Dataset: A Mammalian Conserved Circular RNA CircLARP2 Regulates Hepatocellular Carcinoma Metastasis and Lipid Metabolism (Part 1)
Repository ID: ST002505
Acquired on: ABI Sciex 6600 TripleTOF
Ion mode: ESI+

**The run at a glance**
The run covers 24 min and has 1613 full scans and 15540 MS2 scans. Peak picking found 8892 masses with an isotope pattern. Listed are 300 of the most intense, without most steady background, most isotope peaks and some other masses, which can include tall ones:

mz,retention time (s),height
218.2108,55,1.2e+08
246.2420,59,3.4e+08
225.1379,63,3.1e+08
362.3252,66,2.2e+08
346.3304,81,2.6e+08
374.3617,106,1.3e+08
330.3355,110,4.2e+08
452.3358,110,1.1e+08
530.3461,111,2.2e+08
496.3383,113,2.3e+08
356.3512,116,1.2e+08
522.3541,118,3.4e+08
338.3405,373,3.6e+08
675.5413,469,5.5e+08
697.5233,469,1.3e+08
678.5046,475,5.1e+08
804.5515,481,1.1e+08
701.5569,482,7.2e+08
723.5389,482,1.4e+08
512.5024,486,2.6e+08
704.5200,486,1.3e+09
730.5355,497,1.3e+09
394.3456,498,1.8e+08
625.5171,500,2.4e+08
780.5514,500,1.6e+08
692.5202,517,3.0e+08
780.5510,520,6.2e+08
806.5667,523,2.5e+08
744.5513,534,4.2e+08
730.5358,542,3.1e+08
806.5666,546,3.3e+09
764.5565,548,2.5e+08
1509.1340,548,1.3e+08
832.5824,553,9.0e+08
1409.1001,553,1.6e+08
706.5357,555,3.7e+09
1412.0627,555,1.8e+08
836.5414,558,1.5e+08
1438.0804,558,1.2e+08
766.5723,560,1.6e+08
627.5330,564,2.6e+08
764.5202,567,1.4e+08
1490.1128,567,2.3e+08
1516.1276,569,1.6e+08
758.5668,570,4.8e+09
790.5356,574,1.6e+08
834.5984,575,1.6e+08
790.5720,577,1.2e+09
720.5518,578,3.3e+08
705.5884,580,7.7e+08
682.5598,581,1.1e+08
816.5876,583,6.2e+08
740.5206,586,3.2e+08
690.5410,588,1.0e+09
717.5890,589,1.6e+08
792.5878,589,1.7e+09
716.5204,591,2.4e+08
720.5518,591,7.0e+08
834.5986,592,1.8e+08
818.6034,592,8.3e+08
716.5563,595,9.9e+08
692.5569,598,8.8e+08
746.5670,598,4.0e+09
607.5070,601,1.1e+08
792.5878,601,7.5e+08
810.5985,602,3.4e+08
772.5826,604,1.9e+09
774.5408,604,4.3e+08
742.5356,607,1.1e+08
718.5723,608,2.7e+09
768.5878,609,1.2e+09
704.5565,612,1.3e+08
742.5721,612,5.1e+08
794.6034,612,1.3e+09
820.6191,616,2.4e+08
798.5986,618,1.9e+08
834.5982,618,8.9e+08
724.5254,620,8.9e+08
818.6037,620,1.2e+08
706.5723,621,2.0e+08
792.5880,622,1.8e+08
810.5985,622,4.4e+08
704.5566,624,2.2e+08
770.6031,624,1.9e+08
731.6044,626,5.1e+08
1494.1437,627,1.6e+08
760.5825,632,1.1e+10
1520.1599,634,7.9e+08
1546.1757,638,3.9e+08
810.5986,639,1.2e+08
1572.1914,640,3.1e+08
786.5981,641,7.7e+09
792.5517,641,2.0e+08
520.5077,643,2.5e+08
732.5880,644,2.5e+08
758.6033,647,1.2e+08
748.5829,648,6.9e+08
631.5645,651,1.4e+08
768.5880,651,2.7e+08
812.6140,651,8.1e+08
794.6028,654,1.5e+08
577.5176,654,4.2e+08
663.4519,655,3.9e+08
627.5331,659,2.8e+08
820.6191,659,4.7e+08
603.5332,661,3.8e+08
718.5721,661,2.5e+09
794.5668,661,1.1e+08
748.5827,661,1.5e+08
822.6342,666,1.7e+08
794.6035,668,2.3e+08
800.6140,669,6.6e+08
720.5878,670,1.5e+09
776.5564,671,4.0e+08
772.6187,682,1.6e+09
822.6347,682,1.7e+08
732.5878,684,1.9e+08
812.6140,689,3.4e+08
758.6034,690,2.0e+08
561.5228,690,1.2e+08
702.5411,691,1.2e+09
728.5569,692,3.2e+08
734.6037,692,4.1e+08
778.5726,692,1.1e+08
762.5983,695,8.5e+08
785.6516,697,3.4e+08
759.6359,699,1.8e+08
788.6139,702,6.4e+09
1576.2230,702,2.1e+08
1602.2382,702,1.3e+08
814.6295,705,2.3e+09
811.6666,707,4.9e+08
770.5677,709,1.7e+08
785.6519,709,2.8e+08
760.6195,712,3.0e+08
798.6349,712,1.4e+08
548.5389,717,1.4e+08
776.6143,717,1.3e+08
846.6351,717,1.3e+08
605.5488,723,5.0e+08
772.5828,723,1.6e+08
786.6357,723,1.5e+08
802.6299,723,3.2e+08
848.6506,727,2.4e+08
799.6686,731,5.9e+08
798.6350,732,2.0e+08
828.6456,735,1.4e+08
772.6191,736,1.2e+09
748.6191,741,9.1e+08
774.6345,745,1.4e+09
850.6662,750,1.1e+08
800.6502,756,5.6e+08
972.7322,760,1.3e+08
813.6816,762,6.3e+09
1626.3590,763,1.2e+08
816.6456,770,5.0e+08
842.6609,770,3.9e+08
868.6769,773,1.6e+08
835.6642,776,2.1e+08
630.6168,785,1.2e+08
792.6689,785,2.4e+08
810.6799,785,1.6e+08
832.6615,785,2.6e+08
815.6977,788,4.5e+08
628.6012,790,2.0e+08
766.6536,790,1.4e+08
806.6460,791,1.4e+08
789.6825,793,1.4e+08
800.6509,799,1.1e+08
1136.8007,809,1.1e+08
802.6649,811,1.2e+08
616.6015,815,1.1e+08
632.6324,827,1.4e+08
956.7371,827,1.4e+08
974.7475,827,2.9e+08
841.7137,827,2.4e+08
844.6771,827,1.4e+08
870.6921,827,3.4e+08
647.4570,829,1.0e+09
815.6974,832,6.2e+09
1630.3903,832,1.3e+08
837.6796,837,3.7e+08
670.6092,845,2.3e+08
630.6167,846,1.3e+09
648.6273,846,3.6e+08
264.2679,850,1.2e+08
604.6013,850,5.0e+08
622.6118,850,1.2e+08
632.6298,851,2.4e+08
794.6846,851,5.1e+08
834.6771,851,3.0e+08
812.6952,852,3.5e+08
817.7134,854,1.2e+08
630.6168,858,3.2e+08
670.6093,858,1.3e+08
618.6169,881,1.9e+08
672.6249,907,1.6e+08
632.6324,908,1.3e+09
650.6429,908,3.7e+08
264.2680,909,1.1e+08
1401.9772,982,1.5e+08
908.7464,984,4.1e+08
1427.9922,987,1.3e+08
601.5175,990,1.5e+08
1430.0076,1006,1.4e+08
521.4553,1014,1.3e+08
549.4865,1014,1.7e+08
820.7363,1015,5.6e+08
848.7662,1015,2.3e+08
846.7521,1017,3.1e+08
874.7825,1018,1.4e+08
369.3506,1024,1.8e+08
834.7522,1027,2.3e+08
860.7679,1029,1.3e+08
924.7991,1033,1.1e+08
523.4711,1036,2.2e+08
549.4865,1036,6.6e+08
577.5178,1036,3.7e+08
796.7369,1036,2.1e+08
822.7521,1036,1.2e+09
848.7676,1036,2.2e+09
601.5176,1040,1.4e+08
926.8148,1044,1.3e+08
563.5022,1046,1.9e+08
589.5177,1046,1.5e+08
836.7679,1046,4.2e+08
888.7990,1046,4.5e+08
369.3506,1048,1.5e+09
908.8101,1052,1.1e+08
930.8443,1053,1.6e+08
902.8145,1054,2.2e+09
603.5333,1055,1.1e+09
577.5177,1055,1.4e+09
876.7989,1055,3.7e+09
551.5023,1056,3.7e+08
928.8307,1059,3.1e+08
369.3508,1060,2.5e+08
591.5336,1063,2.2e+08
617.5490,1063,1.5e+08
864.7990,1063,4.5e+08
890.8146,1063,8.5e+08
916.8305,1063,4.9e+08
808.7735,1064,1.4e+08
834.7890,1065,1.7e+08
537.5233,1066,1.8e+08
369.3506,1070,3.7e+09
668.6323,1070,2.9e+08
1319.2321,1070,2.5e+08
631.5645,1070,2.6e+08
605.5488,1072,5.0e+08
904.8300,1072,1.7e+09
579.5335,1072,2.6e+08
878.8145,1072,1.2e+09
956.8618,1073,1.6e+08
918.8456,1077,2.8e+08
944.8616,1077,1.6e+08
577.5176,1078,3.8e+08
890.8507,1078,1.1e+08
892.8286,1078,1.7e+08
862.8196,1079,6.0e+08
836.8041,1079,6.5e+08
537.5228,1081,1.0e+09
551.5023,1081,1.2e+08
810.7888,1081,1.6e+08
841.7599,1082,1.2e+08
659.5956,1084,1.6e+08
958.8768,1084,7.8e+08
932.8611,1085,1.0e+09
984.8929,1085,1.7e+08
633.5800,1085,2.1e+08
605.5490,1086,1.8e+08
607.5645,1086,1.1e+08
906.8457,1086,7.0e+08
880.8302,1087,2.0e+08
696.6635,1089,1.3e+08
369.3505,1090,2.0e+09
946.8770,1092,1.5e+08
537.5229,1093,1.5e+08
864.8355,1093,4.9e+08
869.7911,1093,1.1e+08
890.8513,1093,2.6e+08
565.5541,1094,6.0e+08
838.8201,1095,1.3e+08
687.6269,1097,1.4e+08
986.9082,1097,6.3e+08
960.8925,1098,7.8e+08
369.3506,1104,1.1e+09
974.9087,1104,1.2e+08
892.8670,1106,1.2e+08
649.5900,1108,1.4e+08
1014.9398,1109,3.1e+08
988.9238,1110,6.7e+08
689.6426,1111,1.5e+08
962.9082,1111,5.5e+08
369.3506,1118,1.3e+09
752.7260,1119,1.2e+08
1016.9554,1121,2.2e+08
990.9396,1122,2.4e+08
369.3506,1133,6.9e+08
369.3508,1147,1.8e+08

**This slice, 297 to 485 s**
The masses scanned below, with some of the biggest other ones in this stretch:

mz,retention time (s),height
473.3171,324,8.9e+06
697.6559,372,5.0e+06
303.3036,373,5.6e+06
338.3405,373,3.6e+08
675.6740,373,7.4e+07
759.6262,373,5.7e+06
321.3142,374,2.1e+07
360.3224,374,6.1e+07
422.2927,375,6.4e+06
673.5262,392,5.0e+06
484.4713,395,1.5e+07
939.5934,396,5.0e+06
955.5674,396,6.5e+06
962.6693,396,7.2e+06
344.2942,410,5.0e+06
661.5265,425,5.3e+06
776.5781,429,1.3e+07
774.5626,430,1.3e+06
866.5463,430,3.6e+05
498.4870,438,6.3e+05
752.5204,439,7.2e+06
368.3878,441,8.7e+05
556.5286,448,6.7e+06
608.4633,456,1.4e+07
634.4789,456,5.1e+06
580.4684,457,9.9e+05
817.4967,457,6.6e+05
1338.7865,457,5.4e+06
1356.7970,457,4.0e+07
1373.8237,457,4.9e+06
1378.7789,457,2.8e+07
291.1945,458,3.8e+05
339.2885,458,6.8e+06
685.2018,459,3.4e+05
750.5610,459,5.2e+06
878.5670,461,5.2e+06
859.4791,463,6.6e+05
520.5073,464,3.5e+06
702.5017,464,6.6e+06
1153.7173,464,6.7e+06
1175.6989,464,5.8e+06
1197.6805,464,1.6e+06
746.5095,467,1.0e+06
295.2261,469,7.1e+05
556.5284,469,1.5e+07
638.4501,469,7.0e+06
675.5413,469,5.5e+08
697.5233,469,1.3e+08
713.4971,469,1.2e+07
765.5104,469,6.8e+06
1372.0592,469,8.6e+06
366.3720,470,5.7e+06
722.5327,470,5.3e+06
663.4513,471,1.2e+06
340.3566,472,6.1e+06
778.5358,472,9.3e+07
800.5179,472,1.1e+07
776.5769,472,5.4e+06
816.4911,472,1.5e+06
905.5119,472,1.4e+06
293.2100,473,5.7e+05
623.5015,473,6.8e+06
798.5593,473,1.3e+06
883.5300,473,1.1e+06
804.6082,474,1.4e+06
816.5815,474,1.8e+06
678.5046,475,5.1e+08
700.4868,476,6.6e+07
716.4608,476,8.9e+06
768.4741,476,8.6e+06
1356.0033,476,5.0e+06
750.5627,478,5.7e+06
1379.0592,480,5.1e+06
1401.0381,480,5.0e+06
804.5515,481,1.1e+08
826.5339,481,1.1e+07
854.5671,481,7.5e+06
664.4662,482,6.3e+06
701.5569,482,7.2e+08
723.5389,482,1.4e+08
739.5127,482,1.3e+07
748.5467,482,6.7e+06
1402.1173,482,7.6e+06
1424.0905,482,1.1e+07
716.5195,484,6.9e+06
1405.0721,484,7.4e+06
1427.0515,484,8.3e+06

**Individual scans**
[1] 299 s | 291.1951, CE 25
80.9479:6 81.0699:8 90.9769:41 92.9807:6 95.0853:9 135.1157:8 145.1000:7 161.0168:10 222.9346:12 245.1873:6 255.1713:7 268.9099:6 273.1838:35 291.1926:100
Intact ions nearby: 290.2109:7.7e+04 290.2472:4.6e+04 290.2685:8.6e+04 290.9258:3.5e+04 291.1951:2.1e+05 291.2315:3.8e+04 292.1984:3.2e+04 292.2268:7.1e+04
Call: Low-mass fragments fit 95.0853 C7H11+, 81.0699 C6H9+.

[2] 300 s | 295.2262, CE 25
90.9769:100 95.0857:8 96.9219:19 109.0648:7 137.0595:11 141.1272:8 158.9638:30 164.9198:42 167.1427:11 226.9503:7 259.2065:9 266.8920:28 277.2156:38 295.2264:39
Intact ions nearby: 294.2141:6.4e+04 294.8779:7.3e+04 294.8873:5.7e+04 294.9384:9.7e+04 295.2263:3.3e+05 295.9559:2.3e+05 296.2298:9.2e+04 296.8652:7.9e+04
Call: Losses from the precursor: H2O to 277.2156. Fragments: 277.2156 C18H29O2+, 259.2065 C18H27O+, 167.1427 C11H19O+, 137.0595 C8H9O2+. Ion C18H31O3+, likely [M+H]+ of C18H30O3; structure open. Some main peaks are unassigned, so the spectrum may be mixed.

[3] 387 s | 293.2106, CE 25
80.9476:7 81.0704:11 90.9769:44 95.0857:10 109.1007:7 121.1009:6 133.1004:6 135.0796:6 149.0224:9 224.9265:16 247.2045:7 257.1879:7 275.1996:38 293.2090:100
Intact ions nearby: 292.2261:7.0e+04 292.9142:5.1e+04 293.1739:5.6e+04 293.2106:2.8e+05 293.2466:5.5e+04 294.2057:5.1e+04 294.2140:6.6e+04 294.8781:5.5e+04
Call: Low-mass fragments fit 121.1009 C9H13+, 109.1007 C8H13+, 95.0857 C7H11+, 81.0704 C6H9+.

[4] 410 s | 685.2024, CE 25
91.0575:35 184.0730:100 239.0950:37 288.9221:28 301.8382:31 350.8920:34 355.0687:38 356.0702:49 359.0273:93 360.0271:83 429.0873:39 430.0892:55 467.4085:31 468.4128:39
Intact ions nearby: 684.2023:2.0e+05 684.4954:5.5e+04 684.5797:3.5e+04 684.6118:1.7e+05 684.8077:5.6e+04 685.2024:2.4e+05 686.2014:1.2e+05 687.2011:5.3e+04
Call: No annotation.

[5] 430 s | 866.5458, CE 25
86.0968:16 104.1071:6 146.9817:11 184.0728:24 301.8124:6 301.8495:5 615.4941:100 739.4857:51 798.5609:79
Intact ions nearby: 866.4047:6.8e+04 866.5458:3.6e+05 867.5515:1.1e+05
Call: Low-mass fragments fit 104.1071 C5H14NO+, 86.0968 C5H12N+.

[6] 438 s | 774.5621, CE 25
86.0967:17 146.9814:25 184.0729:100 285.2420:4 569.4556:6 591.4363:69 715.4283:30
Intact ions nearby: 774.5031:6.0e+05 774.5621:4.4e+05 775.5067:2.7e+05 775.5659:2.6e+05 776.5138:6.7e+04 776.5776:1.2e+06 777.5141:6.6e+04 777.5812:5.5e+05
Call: Ion C42H81NO9P+, likely [M+H]+ of C42H80NO9P; structure open. The spectrum may be mixed.

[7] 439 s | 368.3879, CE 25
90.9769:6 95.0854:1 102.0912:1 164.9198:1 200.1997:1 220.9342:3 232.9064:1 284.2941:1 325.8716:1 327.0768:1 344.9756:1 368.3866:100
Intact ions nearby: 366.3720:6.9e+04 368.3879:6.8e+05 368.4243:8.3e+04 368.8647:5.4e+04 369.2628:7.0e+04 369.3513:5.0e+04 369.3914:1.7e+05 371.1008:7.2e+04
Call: Low-mass fragments fit 102.0912 C5H12NO+, 95.0854 C7H11+.

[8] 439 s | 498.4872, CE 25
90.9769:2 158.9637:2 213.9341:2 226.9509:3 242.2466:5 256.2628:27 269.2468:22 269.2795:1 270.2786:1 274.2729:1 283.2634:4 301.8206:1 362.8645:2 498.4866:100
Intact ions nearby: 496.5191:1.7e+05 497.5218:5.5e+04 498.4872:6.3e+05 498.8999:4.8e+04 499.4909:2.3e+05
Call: Tentative formulas, best first: C31H64NO3+, score 0.87. If C31H64NO3+: peaks explained: 283.2634 C18H35O2+, 270.2786 C17H36NO+, 269.2468 C17H33O2+, 256.2628 C16H34NO+.

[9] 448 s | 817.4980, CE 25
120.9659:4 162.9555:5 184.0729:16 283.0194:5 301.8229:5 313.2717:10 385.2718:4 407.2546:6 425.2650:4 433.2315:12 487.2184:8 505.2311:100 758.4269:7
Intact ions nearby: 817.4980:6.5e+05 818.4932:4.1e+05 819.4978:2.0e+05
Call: Assigned ions: 505.2311 C25H39NaO7P+, 433.2315 C19H39NaO7P+, 283.0194 C6H13NaO9P+. Ion formula probably C44H75NaO10P+.

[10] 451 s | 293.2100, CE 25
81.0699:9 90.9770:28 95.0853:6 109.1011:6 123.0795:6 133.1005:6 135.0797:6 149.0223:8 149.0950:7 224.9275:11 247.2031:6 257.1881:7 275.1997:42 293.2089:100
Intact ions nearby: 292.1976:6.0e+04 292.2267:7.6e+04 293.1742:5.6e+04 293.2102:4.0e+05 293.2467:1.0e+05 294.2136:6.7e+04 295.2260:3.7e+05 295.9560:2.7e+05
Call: Losses from the precursor: H2O to 275.1997. Low-mass fragments fit 109.1011 C8H13+, 95.0853 C7H11+, 81.0699 C6H9+.

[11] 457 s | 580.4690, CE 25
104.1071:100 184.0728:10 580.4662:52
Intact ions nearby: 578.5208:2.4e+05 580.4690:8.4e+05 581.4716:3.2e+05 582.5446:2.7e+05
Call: Tentative formulas, best first: C31H67NO6P+, score 0.74. The first would be C31H66NO6P as [M+H]+. If C31H67NO6P+: fragment formulas: 184.0728 C5H15NO4P+, 104.1071 C5H14NO+.

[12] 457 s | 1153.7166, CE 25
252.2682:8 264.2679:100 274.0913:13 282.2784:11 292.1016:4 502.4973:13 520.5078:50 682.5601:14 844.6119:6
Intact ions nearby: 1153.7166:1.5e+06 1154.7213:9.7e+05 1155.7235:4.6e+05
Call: [M+H]+ of C57H104N2O21; a weak lead is GM3 d18:1/16:0, CCCCCCCCCCCCCC=CC(O)C(COC1OC(CO)C(OC2OC(CO)C(O)C(OC3(C(=O)O)CC(O)C(NC(C)=O)C(C(O)C(O)CO)O3)C2O)C(O)C1O)NC(=O)CCCCCCCCCCCCCCC or something close to it.

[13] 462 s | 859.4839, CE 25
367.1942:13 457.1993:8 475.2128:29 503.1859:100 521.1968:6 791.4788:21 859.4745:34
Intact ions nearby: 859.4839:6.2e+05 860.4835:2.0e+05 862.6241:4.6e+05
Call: Composition C46H77KO10P+; not identified further. Another ion of the same compound would help confirm this. Some main peaks are unassigned, so the spectrum may be mixed.

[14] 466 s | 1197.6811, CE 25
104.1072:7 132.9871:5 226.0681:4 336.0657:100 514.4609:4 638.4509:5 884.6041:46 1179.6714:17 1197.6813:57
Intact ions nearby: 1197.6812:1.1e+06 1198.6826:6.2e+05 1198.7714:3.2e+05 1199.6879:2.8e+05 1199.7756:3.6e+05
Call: Appears at about the same time as scan 12, and together they fit one molecule, C57H104N2O21, as [M+H]+ there and [M+2Na-H]+ here. From this scan alone: Losses from the precursor: H2O to 1179.6714. Low-mass fragments fit 104.1072 C5H14NO+.

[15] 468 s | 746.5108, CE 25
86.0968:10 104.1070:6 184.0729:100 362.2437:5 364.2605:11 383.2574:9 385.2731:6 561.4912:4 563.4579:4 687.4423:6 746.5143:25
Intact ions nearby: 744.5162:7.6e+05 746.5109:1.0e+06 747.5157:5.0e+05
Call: Low-mass fragments fit 104.1070 C5H14NO+, 86.0968 C5H12N+.

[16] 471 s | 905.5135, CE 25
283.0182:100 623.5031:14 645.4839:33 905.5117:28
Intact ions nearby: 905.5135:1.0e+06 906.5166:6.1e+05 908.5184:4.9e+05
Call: Lipid PI 38:6 (C47H79O13P, [M+Na]+); chains and positions are not fixed.

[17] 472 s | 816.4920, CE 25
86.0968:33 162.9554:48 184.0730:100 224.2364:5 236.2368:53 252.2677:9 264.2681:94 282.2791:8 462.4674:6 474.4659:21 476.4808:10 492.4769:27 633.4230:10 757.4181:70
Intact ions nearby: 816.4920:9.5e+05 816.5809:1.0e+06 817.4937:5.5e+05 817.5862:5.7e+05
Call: Probably PC 36:6, C44H76NO8P, as [M+K]+. Another ion of the same compound would help confirm this. The spectrum may be mixed.

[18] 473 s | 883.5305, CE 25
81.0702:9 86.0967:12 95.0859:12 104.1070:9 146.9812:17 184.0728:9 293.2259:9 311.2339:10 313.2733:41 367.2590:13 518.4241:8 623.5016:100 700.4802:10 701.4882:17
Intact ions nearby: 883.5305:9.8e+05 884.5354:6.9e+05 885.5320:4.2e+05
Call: Elutes with scan 16, and the two masses fit one molecule, C47H79O13P, as [M+Na]+ there and [M+H]+ here. Going by this scan only: Low-mass fragments fit 104.1070 C5H14NO+, 95.0859 C7H11+, 86.0967 C5H12N+, 81.0702 C6H9+.

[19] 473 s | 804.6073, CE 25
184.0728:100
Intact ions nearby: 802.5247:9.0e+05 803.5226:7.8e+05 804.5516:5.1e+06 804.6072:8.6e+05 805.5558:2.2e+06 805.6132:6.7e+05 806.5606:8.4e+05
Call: Ion C44H87NO9P+, likely [M+H]+ of C44H86NO9P; structure open. Likely class: Glycerophospholipids. The spectrum may be mixed.

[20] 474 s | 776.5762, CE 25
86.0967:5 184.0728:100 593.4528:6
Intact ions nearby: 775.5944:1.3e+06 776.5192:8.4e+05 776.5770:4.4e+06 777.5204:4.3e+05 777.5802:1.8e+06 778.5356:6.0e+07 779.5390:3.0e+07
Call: Fragments: 593.4528 C32H66O7P+, 184.0728 C5H15NO4P+, 86.0967 C5H12N+. Probably PC 34:1;O, C42H82NO9P, as [M+H]+.

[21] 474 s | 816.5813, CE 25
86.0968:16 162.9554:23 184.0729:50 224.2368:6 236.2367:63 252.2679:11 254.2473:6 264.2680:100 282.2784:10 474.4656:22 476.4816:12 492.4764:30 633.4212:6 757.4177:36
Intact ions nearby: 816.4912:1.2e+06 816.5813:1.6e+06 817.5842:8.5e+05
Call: Losses from the precursor: C12H20O10 to 492.4764. Low-mass fragments fit 86.0968 C5H12N+.

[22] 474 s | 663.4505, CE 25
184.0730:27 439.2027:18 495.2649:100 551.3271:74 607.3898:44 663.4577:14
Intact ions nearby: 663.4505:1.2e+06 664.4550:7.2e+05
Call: Fragment formulas: 607.3898 C38H56O4P+, 551.3271 C34H48O4P+, 495.2649 C30H40O4P+, 439.2027 C26H32O4P+. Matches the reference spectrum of Tris(2,4-di-tert-butylphenyl)phosphate. Formula C42H63O4P, ion [M+H]+, structure CC(C)(C)c1ccc(OP(=O)(Oc2ccc(C(C)(C)C)cc2C(C)(C)C)Oc2ccc(C(C)(C)C)cc2C(C)(C)C)c(C(C)(C)C)c1. Stereochemistry is not determined.

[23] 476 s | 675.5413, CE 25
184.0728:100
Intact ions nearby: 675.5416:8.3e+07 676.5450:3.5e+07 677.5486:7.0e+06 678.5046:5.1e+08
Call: Ion C37H76N2O6P+, likely [M+H]+ of C37H75N2O6P; structure open.

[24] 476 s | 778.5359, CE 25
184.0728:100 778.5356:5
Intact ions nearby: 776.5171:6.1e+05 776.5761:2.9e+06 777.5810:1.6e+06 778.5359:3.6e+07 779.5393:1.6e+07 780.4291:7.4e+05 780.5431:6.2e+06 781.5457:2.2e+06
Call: Appears at about the same time as scan 17, and the two masses fit one molecule, C44H76NO8P, as [M+K]+ there and [M+H]+ here. So this ion is probably C44H77NO8P+.

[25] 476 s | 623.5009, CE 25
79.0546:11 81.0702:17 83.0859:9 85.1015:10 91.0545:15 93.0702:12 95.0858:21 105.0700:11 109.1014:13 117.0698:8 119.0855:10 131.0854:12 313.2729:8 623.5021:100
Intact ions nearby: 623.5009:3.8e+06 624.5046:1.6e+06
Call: Assigned ions: 95.0858 C7H11+, 81.0702 C6H9+. Ion C41H67O4+, likely [M+H-H2O]+ of C41H68O5; structure open.

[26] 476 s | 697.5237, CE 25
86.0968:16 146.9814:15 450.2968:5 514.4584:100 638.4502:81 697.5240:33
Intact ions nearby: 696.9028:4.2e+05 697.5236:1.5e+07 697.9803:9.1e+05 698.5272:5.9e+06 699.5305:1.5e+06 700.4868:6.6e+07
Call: Elutes with scan 23, and the two masses fit one molecule, C37H75N2O6P, as [M+H]+ there and [M+Na]+ here. Fragment formulas: 638.4502 C34H66NNaO6P+, 514.4584 C32H61NNaO2+, 146.9814 C2H5NaO4P+, 86.0968 C5H12N+. Lipid SM 32:1;O2 (C37H75N2O6P, [M+Na]+); chains and positions are not fixed.

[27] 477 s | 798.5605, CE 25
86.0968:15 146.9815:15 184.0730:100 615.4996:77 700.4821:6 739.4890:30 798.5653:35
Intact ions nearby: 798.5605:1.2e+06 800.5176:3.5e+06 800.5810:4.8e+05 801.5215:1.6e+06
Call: Comes out with scan 20, and the two masses fit one molecule, C42H82NO9P, as [M+H]+ there and [M+Na]+ here. From this scan alone: Losses from the precursor: C3H9N to 739.4890. Low-mass fragments fit 86.0968 C5H12N+.

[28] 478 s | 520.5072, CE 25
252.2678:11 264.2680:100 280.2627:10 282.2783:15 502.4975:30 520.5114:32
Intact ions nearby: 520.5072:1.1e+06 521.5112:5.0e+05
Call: Fragment formulas: 502.4975 C34H64NO+, 282.2783 C18H36NO+, 264.2680 C18H34N+, 252.2678 C17H34N+. The fragments point to ceramide: Cer 18:1;O2/16:0, C34H67NO3, [M+H-H2O]+.

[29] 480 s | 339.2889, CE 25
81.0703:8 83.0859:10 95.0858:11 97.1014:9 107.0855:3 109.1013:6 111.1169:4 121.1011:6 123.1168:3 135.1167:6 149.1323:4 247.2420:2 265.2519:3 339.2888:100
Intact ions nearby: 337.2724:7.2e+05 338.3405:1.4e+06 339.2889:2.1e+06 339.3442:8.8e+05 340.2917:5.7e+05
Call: Fragments: 135.1167 C10H15+, 109.1013 C8H13+, 97.1014 C7H13+, 95.0858 C7H11+, 83.0859 C6H11+, 81.0703 C6H9+. Composition C21H39O3+; not identified further. Possibly formed in the source.

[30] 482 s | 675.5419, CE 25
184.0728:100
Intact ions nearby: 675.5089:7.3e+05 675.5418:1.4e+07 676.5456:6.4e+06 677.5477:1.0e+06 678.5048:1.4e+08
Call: Appears at about the same time as scan 26, and the two masses fit one molecule, C37H75N2O6P, as [M+Na]+ there and [M+H]+ here. So this ion is probably C37H76N2O6P+.

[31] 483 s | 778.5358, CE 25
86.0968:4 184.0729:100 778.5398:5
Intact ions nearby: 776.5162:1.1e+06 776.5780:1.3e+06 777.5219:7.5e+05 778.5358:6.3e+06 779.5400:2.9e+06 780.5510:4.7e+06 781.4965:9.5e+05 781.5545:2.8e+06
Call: Appears at about the same time as scan 17, and the two masses fit one molecule, C44H76NO8P, as [M+K]+ there and [M+H]+ here. The ion is then C44H77NO8P+.

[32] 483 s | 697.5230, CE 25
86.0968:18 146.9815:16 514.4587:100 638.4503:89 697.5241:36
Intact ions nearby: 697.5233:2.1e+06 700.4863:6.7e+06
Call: Appears at about the same time as scan 23, and the two masses fit one molecule, C37H75N2O6P, as [M+H]+ there and [M+Na]+ here. Assigned ions: 638.4503 C34H66NNaO6P+, 514.4587 C32H61NNaO2+, 86.0968 C5H12N+. Lipid SM 32:1;O2 (C37H75N2O6P, [M+Na]+); chains and positions are not fixed.

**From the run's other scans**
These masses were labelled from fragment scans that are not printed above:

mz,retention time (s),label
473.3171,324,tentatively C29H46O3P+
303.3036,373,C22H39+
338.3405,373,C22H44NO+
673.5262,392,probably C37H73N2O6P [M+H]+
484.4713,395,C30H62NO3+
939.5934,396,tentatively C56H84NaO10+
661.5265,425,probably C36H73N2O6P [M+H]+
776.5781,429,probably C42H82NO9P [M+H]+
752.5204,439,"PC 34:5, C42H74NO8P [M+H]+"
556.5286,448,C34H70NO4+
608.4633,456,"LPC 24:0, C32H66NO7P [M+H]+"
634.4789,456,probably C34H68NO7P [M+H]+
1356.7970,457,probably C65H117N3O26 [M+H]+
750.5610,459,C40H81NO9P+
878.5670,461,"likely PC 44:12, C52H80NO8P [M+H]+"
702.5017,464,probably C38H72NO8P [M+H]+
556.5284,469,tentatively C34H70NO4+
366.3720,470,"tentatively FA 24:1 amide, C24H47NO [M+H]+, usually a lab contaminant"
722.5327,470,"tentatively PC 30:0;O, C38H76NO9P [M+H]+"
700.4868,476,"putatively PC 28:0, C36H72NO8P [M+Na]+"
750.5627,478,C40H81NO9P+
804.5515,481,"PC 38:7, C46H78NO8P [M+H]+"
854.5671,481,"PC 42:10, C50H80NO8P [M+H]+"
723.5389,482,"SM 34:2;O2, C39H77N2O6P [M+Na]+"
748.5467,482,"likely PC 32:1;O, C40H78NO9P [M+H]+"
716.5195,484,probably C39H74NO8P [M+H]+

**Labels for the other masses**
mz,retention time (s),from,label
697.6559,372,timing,probably [2M+Na]+ of the molecule that gives 338.3405 (C22H43NO)
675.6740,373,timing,probably [2M+H]+ of the molecule that gives 338.3405 (C22H43NO)
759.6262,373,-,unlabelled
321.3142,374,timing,probably [M+H-NH3]+ of the molecule that gives 338.3405 (C22H43NO)
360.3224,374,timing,probably [M+Na]+ of the molecule that gives 338.3405 (C22H43NO)
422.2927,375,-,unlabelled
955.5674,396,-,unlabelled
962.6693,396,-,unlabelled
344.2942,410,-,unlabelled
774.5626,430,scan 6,probably C42H80NO9P [M+H]+ (the spectrum may be mixed)
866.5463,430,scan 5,unlabelled
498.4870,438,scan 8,unlabelled
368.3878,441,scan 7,unlabelled
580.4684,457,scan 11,unlabelled
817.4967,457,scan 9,tentatively C44H75NaO10P+
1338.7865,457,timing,probably [M+H-H2O]+ of the molecule that gives 1356.7970 (C65H117N3O26)
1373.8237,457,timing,probably [M+NH4]+ of the molecule that gives 1356.7970 (C65H117N3O26)
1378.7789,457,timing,probably [M+Na]+ of the molecule that gives 1356.7970 (C65H117N3O26)
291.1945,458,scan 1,unlabelled
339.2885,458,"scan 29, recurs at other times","C21H39O3+ (perhaps background, or a peak's tail)"
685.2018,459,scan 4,unlabelled
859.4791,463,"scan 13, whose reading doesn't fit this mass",unlabelled
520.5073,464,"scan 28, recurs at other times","Cer 18:1;O2/16:0, C34H67NO3 [M+H-H2O]+ (perhaps background, or a peak's tail)"
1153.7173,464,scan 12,"tentatively GM3 d18:1/16:0 or an isomer, C57H104N2O21 [M+H]+"
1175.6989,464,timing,probably [M+Na]+ of the molecule that gives 1153.7173 (tentatively GM3 d18:1/16:0 or an isomer)
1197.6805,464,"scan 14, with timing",probably [M+2Na-H]+ of the molecule that gives 1153.7173 (tentatively GM3 d18:1/16:0 or an isomer)
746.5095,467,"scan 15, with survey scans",probably an isotope peak of 744.5143
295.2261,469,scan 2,probably C18H30O3 [M+H]+ (the spectrum may be mixed)
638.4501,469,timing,probably an in-source fragment of the molecule that gives 697.5233 (SM 32:1;O2)
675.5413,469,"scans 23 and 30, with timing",probably [M+H]+ of the molecule that gives 697.5233 (SM 32:1;O2)
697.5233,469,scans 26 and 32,"SM 32:1;O2, C37H75N2O6P [M+Na]+"
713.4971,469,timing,probably [M+K]+ of the molecule that gives 697.5233 (SM 32:1;O2)
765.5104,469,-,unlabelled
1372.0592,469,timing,probably [2M+Na]+ of the molecule that gives 697.5233 (SM 32:1;O2)
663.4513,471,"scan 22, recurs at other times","putatively Tris(2,4-di-tert-butylphenyl)phosphate, C42H63O4P [M+H]+, usually a lab contaminant (perhaps background, or a peak's tail)"
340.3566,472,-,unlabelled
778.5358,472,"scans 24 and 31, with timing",probably [M+H]+ of the molecule that gives 816.4911 (likely PC 36:6)
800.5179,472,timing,probably [M+Na]+ of the molecule that gives 816.4911 (likely PC 36:6)
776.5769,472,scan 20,"likely PC 34:1;O, C42H82NO9P [M+H]+"
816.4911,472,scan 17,"likely PC 36:6, C44H76NO8P [M+K]+ (the spectrum may be mixed)"
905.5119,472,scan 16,"PI 38:6, C47H79O13P [M+Na]+"
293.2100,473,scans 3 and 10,unlabelled
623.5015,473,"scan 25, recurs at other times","probably C41H68O5 [M+H-H2O]+ (perhaps background, or a peak's tail)"
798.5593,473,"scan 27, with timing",probably [M+Na]+ of the molecule that gives 776.5769 (likely PC 34:1;O)
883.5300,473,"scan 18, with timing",probably [M+H]+ of the molecule that gives 905.5119 (PI 38:6)
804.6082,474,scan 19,probably C44H86NO9P [M+H]+ (the spectrum may be mixed)
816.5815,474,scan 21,unlabelled
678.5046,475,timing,probably [M+H]+ of the molecule that gives 700.4868 (putatively PC 28:0)
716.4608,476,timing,probably [M+K]+ of the molecule that gives 700.4868 (putatively PC 28:0)
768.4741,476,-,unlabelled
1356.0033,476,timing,probably [2M+H]+ of the molecule that gives 700.4868 (putatively PC 28:0)
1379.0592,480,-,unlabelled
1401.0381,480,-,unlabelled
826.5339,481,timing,probably [M+Na]+ of the molecule that gives 804.5515 (PC 38:7)
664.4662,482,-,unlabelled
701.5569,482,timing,probably [M+H]+ of the molecule that gives 723.5389 (SM 34:2;O2)
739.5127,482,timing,probably [M+K]+ of the molecule that gives 723.5389 (SM 34:2;O2)
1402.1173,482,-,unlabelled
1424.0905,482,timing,probably [2M+Na]+ of the molecule that gives 723.5389 (SM 34:2;O2)
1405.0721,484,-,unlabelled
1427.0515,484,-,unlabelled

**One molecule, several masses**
- At 373 s, 5 masses probably come from one molecule, C22H43NO: 338.3405 [M+H]+, 360.3224 [M+Na]+, 675.6740 [2M+H]+, 697.6559 [2M+Na]+ and 321.3142 [M+H-NH3]+.
- At 457 s, 4 masses probably come from one molecule, C65H117N3O26: 1356.7970 [M+H]+, 1378.7789 [M+Na]+, 1373.8237 [M+NH4]+ and 1338.7865 [M+H-H2O]+.
- At 464 s, 3 masses probably come from one molecule, tentatively GM3 d18:1/16:0 or an isomer (C57H104N2O21): 1153.7173 [M+H]+, 1175.6989 [M+Na]+ and 1197.6805 [M+2Na-H]+.
- At 469 s, 5 masses probably come from one molecule, SM 32:1;O2 (C37H75N2O6P): 697.5233 [M+Na]+, 675.5413 [M+H]+, 713.4971 [M+K]+, 1372.0592 [2M+Na]+ and 638.4501 fragment.
- At 472 s, 2 masses probably come from one molecule, likely PC 34:1;O (C42H82NO9P): 776.5769 [M+H]+ and 798.5593 [M+Na]+.
- At 472 s, 3 masses probably come from one molecule, likely PC 36:6 (C44H76NO8P): 816.4911 [M+K]+, 778.5358 [M+H]+ and 800.5179 [M+Na]+.
- At 472 s, 2 masses probably come from one molecule, PI 38:6 (C47H79O13P): 905.5119 [M+Na]+ and 883.5300 [M+H]+.
- At 476 s, 4 masses probably come from one molecule, putatively PC 28:0 (C36H72NO8P): 700.4868 [M+Na]+, 678.5046 [M+H]+, 716.4608 [M+K]+ and 1356.0033 [2M+H]+.
- At 481 s, 2 masses probably come from one molecule, PC 38:7 (C46H78NO8P): 804.5515 [M+H]+ and 826.5339 [M+Na]+.
- At 482 s, 4 masses probably come from one molecule, SM 34:2;O2 (C39H77N2O6P): 723.5389 [M+Na]+, 701.5569 [M+H]+, 739.5127 [M+K]+ and 1424.0905 [2M+Na]+.